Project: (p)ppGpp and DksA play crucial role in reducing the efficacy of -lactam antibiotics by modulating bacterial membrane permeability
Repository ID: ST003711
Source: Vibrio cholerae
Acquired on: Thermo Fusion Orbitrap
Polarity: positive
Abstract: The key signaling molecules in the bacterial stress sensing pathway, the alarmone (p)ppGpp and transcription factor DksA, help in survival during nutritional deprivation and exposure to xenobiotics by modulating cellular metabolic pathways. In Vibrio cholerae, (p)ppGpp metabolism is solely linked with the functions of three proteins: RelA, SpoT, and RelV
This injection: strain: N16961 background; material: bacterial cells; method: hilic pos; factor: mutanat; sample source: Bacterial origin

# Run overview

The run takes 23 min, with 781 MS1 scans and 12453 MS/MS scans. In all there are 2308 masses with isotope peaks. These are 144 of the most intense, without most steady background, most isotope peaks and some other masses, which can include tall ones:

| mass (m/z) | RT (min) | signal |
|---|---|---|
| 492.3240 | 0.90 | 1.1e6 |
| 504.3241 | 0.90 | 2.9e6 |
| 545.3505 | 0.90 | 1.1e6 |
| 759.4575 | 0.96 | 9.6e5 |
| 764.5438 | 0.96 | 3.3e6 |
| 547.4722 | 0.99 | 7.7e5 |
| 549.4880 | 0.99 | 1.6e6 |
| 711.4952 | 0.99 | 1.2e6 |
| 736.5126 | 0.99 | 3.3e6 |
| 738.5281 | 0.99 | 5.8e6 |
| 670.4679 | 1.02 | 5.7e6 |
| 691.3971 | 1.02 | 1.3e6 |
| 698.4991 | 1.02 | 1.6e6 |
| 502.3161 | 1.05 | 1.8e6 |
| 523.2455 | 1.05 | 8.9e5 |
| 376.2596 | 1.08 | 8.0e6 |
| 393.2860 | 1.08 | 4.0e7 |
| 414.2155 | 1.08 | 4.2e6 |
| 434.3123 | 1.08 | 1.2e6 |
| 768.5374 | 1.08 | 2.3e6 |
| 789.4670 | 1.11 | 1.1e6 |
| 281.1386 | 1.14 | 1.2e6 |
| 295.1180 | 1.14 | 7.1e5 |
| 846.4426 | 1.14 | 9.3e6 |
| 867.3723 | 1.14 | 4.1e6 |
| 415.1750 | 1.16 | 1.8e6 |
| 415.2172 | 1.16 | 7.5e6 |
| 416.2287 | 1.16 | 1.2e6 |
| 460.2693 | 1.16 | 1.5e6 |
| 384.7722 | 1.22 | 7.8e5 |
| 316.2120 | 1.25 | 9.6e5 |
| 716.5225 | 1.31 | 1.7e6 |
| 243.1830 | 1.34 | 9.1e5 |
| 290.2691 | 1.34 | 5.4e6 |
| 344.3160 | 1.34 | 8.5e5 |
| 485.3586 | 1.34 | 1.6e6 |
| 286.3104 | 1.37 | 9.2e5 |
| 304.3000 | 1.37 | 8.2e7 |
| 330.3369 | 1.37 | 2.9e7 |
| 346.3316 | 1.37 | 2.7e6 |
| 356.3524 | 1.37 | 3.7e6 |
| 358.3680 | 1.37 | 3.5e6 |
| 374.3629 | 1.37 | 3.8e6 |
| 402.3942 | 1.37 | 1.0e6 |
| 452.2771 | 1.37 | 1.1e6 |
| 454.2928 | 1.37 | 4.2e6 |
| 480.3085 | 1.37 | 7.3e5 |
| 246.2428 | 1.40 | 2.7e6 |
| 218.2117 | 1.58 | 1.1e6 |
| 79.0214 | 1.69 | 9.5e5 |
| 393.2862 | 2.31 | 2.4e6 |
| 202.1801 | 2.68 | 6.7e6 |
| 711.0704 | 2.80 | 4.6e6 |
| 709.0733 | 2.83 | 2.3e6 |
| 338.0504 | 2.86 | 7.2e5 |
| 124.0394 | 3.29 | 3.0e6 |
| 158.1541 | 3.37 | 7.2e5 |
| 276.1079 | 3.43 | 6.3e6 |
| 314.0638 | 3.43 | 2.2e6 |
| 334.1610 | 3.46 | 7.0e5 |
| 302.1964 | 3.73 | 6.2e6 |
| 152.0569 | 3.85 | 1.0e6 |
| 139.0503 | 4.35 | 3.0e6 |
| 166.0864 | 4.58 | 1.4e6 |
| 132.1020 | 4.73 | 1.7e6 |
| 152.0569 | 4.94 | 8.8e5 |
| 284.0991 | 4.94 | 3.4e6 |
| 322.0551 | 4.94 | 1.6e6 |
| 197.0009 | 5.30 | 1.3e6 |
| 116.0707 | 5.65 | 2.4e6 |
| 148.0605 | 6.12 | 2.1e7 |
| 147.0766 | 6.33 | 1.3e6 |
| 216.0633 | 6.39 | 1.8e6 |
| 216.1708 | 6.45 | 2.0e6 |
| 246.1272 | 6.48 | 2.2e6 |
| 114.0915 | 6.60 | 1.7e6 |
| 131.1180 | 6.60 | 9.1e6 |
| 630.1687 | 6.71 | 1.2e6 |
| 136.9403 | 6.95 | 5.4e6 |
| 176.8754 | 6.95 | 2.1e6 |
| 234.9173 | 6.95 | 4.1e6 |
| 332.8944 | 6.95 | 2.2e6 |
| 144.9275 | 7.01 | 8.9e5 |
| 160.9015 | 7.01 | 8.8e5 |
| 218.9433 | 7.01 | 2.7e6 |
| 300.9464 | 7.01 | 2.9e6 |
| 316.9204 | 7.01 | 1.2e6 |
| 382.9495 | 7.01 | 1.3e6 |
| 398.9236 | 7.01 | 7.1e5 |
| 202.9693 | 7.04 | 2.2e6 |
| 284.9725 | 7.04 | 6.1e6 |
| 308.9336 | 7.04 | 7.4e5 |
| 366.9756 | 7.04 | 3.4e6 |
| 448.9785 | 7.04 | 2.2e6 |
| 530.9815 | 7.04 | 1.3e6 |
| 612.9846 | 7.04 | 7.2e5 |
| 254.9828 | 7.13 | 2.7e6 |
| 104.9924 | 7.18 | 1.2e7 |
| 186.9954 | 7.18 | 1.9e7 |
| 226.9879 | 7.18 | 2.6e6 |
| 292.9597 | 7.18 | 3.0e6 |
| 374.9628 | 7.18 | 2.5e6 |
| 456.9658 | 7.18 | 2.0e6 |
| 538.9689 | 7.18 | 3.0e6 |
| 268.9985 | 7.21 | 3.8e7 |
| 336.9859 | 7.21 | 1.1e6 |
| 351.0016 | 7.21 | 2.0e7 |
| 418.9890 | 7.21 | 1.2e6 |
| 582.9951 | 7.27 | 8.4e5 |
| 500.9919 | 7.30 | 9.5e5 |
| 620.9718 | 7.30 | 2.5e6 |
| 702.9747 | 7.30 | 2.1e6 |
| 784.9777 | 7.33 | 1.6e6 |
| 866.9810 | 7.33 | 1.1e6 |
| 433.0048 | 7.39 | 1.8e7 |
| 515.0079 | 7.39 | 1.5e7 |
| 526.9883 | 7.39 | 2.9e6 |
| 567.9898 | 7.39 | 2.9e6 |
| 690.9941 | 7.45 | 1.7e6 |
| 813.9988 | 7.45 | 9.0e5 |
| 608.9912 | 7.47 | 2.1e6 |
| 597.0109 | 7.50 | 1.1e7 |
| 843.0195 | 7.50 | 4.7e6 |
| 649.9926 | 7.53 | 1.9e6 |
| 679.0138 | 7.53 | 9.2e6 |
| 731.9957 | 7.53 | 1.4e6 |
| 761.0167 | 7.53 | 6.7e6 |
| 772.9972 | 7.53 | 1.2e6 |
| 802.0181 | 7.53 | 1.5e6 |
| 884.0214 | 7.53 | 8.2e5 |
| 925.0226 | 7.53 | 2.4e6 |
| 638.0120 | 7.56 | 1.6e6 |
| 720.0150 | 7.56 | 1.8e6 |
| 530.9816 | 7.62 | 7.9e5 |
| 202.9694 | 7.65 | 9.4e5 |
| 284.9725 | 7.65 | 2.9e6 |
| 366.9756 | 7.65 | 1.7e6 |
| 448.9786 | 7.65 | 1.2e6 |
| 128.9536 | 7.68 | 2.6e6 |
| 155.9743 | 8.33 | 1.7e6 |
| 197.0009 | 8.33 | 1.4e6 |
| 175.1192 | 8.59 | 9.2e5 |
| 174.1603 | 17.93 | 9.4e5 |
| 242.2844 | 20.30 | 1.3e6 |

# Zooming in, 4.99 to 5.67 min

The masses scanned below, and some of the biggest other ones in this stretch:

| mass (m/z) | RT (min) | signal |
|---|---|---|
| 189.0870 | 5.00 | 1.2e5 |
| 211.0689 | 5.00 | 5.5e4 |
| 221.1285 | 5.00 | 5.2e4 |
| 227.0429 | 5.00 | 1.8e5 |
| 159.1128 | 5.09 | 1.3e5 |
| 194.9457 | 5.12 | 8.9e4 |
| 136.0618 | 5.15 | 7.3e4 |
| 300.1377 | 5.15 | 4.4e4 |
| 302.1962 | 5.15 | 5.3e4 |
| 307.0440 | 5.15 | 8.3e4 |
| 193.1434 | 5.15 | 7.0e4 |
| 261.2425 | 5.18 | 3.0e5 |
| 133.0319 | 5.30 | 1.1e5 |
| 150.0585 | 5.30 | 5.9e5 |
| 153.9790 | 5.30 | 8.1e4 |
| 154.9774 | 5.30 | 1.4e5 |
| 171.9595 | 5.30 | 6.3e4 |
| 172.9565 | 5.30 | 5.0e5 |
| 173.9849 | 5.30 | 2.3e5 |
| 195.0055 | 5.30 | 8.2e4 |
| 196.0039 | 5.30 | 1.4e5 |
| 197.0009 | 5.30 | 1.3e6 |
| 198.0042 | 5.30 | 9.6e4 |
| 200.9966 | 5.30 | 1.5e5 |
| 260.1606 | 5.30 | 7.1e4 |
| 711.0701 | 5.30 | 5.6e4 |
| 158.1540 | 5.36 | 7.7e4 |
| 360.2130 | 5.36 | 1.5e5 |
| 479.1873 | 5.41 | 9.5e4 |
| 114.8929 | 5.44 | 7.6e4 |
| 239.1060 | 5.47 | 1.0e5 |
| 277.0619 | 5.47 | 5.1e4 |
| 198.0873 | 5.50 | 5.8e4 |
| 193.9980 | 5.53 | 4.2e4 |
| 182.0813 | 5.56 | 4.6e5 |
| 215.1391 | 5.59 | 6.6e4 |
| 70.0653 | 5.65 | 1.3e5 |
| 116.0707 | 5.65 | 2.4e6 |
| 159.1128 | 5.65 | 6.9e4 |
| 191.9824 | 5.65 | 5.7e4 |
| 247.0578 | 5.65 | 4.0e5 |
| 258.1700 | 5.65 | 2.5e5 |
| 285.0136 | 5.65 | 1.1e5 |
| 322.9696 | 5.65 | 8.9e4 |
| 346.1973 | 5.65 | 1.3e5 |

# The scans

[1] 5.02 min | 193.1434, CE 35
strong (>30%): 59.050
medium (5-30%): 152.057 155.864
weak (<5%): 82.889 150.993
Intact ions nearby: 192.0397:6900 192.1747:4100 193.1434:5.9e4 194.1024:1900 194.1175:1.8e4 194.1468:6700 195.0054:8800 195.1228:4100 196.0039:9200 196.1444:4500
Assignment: Ion formula C9H21O4+; adduct and structure open. Estimated probability 0.97.
Peak assignments:
- 59.050 C3H7O+

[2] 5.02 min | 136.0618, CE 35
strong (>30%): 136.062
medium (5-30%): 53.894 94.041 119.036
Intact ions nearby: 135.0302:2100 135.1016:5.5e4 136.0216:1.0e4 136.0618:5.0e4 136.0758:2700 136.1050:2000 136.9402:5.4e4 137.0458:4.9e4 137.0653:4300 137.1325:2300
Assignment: Ion formula C5H6N5+; adduct and structure open. Estimated probability 1.00.
Peak assignments:
- 94.041 C4H4N3+ (CH2N2 lost)
- 119.036 C5H3N4+ (NH3 lost)
- 136.062 precursor

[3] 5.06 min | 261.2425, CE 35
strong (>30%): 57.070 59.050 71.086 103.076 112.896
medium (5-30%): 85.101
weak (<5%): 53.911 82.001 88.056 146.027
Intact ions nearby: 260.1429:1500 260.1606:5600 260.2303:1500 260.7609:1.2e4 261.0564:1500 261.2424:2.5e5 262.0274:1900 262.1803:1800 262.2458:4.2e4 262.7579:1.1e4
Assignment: Ion C15H33O3+, likely [M+H]+ of C15H32O3; structure open. Estimated probability 0.97. Class: Organooxygen compounds.
Peak assignments:
- 57.070 C4H9+
- 59.050 C3H7O+
- 71.086 C5H11+
- 85.101 C6H13+
- 103.076 C5H11O2+
Structure candidates for C15H32O3 [M+H]+, most likely first:
- 1-[2-(2-methoxyethoxy)ethoxy]decane, CCCCCCCCCCOCCOCCOC, p=0.45
- other, p=0.55

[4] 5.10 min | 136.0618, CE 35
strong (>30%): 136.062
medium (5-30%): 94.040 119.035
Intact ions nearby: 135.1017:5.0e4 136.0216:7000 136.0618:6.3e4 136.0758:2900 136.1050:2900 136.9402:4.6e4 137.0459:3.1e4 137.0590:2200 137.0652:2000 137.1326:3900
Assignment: Ion formula C5H6N5+; adduct and structure open. Estimated probability 1.00.
Peak assignments:
- 94.040 C4H4N3+ (CH2N2 lost)
- 119.035 C5H3N4+ (NH3 lost)
- 136.062 precursor

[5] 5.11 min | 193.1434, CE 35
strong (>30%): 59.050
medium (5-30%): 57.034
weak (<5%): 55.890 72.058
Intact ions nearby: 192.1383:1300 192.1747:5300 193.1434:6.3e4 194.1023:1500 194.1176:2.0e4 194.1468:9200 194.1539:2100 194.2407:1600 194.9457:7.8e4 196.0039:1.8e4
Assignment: Ion formula C9H21O4+; adduct and structure open. Estimated probability 0.92.
Peak assignments:
- 57.034 C3H5O+
- 59.050 C3H7O+

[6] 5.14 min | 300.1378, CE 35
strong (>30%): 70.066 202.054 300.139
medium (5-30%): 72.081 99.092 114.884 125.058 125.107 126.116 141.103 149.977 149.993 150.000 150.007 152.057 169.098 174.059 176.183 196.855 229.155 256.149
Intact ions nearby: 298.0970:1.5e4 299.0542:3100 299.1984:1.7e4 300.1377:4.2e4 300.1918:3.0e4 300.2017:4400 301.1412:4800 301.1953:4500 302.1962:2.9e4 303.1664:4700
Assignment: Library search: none. Formula candidates: C13H22N3O3S+, score 0.40. Neutral losses: CO2 to 256.149.

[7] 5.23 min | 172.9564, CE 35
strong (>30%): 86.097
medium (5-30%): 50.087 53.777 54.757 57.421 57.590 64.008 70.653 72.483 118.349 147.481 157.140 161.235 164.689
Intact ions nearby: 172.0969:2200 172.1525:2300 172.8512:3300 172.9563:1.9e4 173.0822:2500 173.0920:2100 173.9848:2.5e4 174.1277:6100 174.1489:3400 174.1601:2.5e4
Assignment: Reads as inorganic or metal-containing ion. A better scan would help confirm this. Estimated probability 0.78.

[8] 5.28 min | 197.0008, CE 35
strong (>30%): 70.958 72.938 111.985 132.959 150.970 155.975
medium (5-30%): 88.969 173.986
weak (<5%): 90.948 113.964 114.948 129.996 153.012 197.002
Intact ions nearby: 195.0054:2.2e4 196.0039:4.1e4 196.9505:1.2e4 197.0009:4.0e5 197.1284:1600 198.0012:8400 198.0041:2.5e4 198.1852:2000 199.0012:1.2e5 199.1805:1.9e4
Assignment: Reads as inorganic or metal-containing ion. Estimated probability 0.80.

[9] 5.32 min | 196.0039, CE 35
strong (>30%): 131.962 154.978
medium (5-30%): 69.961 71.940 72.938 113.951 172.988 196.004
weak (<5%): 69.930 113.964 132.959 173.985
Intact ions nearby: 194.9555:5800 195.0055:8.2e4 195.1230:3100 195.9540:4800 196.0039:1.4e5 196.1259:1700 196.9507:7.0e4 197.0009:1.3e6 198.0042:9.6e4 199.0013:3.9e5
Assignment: Reads as inorganic or metal-containing ion. Estimated probability 0.80.

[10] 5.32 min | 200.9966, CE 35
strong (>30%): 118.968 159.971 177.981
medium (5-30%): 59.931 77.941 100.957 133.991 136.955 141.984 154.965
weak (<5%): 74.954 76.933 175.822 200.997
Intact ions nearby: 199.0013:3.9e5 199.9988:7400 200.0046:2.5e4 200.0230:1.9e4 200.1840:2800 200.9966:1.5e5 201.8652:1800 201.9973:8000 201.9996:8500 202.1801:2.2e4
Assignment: Reads as inorganic or metal-containing ion. Estimated probability 0.80.

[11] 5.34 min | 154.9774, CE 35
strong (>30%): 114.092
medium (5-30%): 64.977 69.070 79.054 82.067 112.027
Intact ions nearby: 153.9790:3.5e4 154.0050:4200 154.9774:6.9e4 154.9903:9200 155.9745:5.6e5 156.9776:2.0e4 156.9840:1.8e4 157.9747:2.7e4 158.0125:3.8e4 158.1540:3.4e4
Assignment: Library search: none. Formula: undetermined.

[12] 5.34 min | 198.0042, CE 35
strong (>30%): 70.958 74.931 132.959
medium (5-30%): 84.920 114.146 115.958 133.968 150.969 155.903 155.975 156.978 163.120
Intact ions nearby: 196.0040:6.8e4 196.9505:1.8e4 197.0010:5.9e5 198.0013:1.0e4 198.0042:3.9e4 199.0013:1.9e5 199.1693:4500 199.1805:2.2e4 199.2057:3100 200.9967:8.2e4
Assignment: Reads as inorganic or metal-containing ion. Estimated probability 0.65.

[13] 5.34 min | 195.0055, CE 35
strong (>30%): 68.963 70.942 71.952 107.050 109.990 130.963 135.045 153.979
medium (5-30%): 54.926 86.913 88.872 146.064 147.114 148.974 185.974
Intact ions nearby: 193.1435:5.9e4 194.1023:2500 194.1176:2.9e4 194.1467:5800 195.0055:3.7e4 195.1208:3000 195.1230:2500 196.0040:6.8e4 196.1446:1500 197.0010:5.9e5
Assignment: Reads as inorganic or metal-containing ion. Estimated probability 0.65.

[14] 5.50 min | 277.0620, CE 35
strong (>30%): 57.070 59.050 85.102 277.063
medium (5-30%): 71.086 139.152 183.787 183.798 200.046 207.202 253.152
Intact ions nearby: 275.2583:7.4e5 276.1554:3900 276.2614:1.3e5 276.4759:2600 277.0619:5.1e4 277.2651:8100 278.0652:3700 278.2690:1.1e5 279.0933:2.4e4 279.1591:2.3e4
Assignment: C8H18N2O4S, seen as [M+K]+; assigned to 4-(2-Hydroxyethyl)-1-piperazineethanesulfonic acid, O=S(=O)(O)CCN1CCN(CCO)CC1. Estimated probability 0.91. Class: Diazinanes. Another ion of the same compound would help confirm this.
Peak assignments:
- 57.070 C4H9+
- 59.050 C3H7O+
- 71.086 C5H11+
- 85.102 C6H13+
- 277.063 precursor

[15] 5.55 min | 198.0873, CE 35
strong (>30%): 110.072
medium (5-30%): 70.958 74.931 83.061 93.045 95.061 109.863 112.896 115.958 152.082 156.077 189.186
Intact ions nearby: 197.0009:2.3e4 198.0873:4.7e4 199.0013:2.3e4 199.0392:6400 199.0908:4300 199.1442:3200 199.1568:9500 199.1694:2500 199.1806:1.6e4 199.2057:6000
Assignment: [M+H]+ of C8H11N3O3. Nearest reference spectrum N-Acetylhistidine, O=C(O)C(Cc1c[nH]cn1)NC(C)=O; the fit is partial, so an isomer is as likely. Belongs to Organic acids and derivatives > Carboxylic acids and derivatives.
Peak assignments:
- 83.061 C4H7N2+
- 93.045 C5H5N2+
- 95.061 C5H7N2+
- 110.072 C5H8N3+ (C3H4O3 lost)
- 152.082 C7H10N3O+ (CH2O2 lost)
- 156.077 C6H10N3O2+ (C2H2O lost)

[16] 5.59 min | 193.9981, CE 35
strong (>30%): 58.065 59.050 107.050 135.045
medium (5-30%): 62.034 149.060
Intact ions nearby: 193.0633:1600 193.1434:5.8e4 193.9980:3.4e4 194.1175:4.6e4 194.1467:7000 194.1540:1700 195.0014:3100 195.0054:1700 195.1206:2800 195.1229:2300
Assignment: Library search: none. Formula: undetermined. The spectrum may be mixed.

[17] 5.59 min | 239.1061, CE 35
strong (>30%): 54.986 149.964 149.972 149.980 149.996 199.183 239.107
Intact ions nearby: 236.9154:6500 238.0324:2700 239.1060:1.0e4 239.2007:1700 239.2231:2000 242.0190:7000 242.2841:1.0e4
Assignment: Elutes with scan 14, and together they fit one molecule, C8H18N2O4S, as [M+K]+ there and [M+H]+ here. That would make the ion C8H19N2O4S+.

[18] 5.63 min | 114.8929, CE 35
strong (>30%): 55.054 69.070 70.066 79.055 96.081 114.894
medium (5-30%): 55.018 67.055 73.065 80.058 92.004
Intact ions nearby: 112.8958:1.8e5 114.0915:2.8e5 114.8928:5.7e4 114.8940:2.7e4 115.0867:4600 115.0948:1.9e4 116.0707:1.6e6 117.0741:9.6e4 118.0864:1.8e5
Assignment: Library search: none. Formula: undetermined.

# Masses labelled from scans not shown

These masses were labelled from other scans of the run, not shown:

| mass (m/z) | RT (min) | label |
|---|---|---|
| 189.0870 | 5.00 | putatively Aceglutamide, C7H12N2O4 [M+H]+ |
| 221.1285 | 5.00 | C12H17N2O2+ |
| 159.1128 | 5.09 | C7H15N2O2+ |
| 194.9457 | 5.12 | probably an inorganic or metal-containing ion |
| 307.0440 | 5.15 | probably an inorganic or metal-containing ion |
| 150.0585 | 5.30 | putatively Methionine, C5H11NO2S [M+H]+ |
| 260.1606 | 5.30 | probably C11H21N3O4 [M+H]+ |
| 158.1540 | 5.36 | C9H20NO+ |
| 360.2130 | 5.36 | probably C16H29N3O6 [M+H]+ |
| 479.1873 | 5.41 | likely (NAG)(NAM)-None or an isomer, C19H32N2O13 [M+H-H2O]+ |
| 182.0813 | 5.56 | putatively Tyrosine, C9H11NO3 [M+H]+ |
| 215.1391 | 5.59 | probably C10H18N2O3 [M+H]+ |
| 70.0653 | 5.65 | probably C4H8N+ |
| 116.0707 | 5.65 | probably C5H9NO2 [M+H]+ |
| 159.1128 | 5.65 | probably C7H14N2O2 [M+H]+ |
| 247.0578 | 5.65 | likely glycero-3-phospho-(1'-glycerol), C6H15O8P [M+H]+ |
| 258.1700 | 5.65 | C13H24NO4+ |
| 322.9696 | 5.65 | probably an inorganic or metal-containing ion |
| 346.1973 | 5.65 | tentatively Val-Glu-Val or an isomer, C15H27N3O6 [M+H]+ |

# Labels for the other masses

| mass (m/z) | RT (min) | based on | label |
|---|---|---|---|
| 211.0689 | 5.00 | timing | probably [M+Na]+ of the molecule that gives 189.0870 (putatively Aceglutamide) |
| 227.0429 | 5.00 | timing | probably [M+K]+ of the molecule that gives 189.0870 (putatively Aceglutamide) |
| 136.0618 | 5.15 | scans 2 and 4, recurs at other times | C5H6N5+ (perhaps background, or a peak's tail) |
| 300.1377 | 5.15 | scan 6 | unknown |
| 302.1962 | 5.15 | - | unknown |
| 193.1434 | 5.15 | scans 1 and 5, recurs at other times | C9H21O4+ (perhaps background, or a peak's tail) |
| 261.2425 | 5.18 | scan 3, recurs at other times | probably C15H32O3 [M+H]+ (perhaps background, or a peak's tail) |
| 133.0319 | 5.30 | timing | probably [M+H-NH3]+ of the molecule that gives 150.0585 (putatively Methionine) |
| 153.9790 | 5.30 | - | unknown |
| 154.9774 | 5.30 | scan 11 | unknown |
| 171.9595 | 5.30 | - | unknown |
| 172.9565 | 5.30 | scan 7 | probably an inorganic or metal-containing ion |
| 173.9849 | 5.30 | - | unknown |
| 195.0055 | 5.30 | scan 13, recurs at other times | probably an inorganic or metal-containing ion (perhaps background, or a peak's tail) |
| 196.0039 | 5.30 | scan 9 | probably an inorganic or metal-containing ion |
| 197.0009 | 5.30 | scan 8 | probably an inorganic or metal-containing ion |
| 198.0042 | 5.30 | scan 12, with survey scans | probably an isotope peak of 197.0009 |
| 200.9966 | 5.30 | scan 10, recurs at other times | probably an inorganic or metal-containing ion (perhaps background, or a peak's tail) |
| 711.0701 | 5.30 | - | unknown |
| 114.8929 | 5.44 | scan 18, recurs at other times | unknown (perhaps background, or a peak's tail) |
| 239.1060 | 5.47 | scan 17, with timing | probably [M+H]+ of the molecule that gives 277.0619 (C8H18N2O4S), usually a lab contaminant |
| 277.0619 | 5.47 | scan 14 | likely 4-(2-Hydroxyethyl)-1-piperazineethanesulfonic acid, C8H18N2O4S [M+K]+, usually a lab contaminant |
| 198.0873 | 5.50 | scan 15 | tentatively N-Acetylhistidine or an isomer, C8H11N3O3 [M+H]+ |
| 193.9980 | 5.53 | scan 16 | unknown |
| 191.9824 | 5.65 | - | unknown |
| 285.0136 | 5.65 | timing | probably [M+K]+ of the molecule that gives 247.0578 (likely glycero-3-phospho-(1'-glycerol)) |

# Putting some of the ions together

- At 5.00 min, 3 masses probably come from one molecule, putatively Aceglutamide (C7H12N2O4): 189.0870 [M+H]+, 211.0689 [M+Na]+ and 227.0429 [M+K]+.
- At 5.30 min, 2 masses probably come from one molecule, putatively Methionine (C5H11NO2S): 150.0585 [M+H]+ and 133.0319 [M+H-NH3]+.
- At 5.47 min, 2 masses probably come from one molecule, likely 4-(2-Hydroxyethyl)-1-piperazineethanesulfonic acid (C8H18N2O4S), usually a lab contaminant: 277.0619 [M+K]+ and 239.1060 [M+H]+.
- At 5.65 min, 2 masses probably come from one molecule, likely glycero-3-phospho-(1'-glycerol) (C6H15O8P): 247.0578 [M+H]+ and 285.0136 [M+K]+.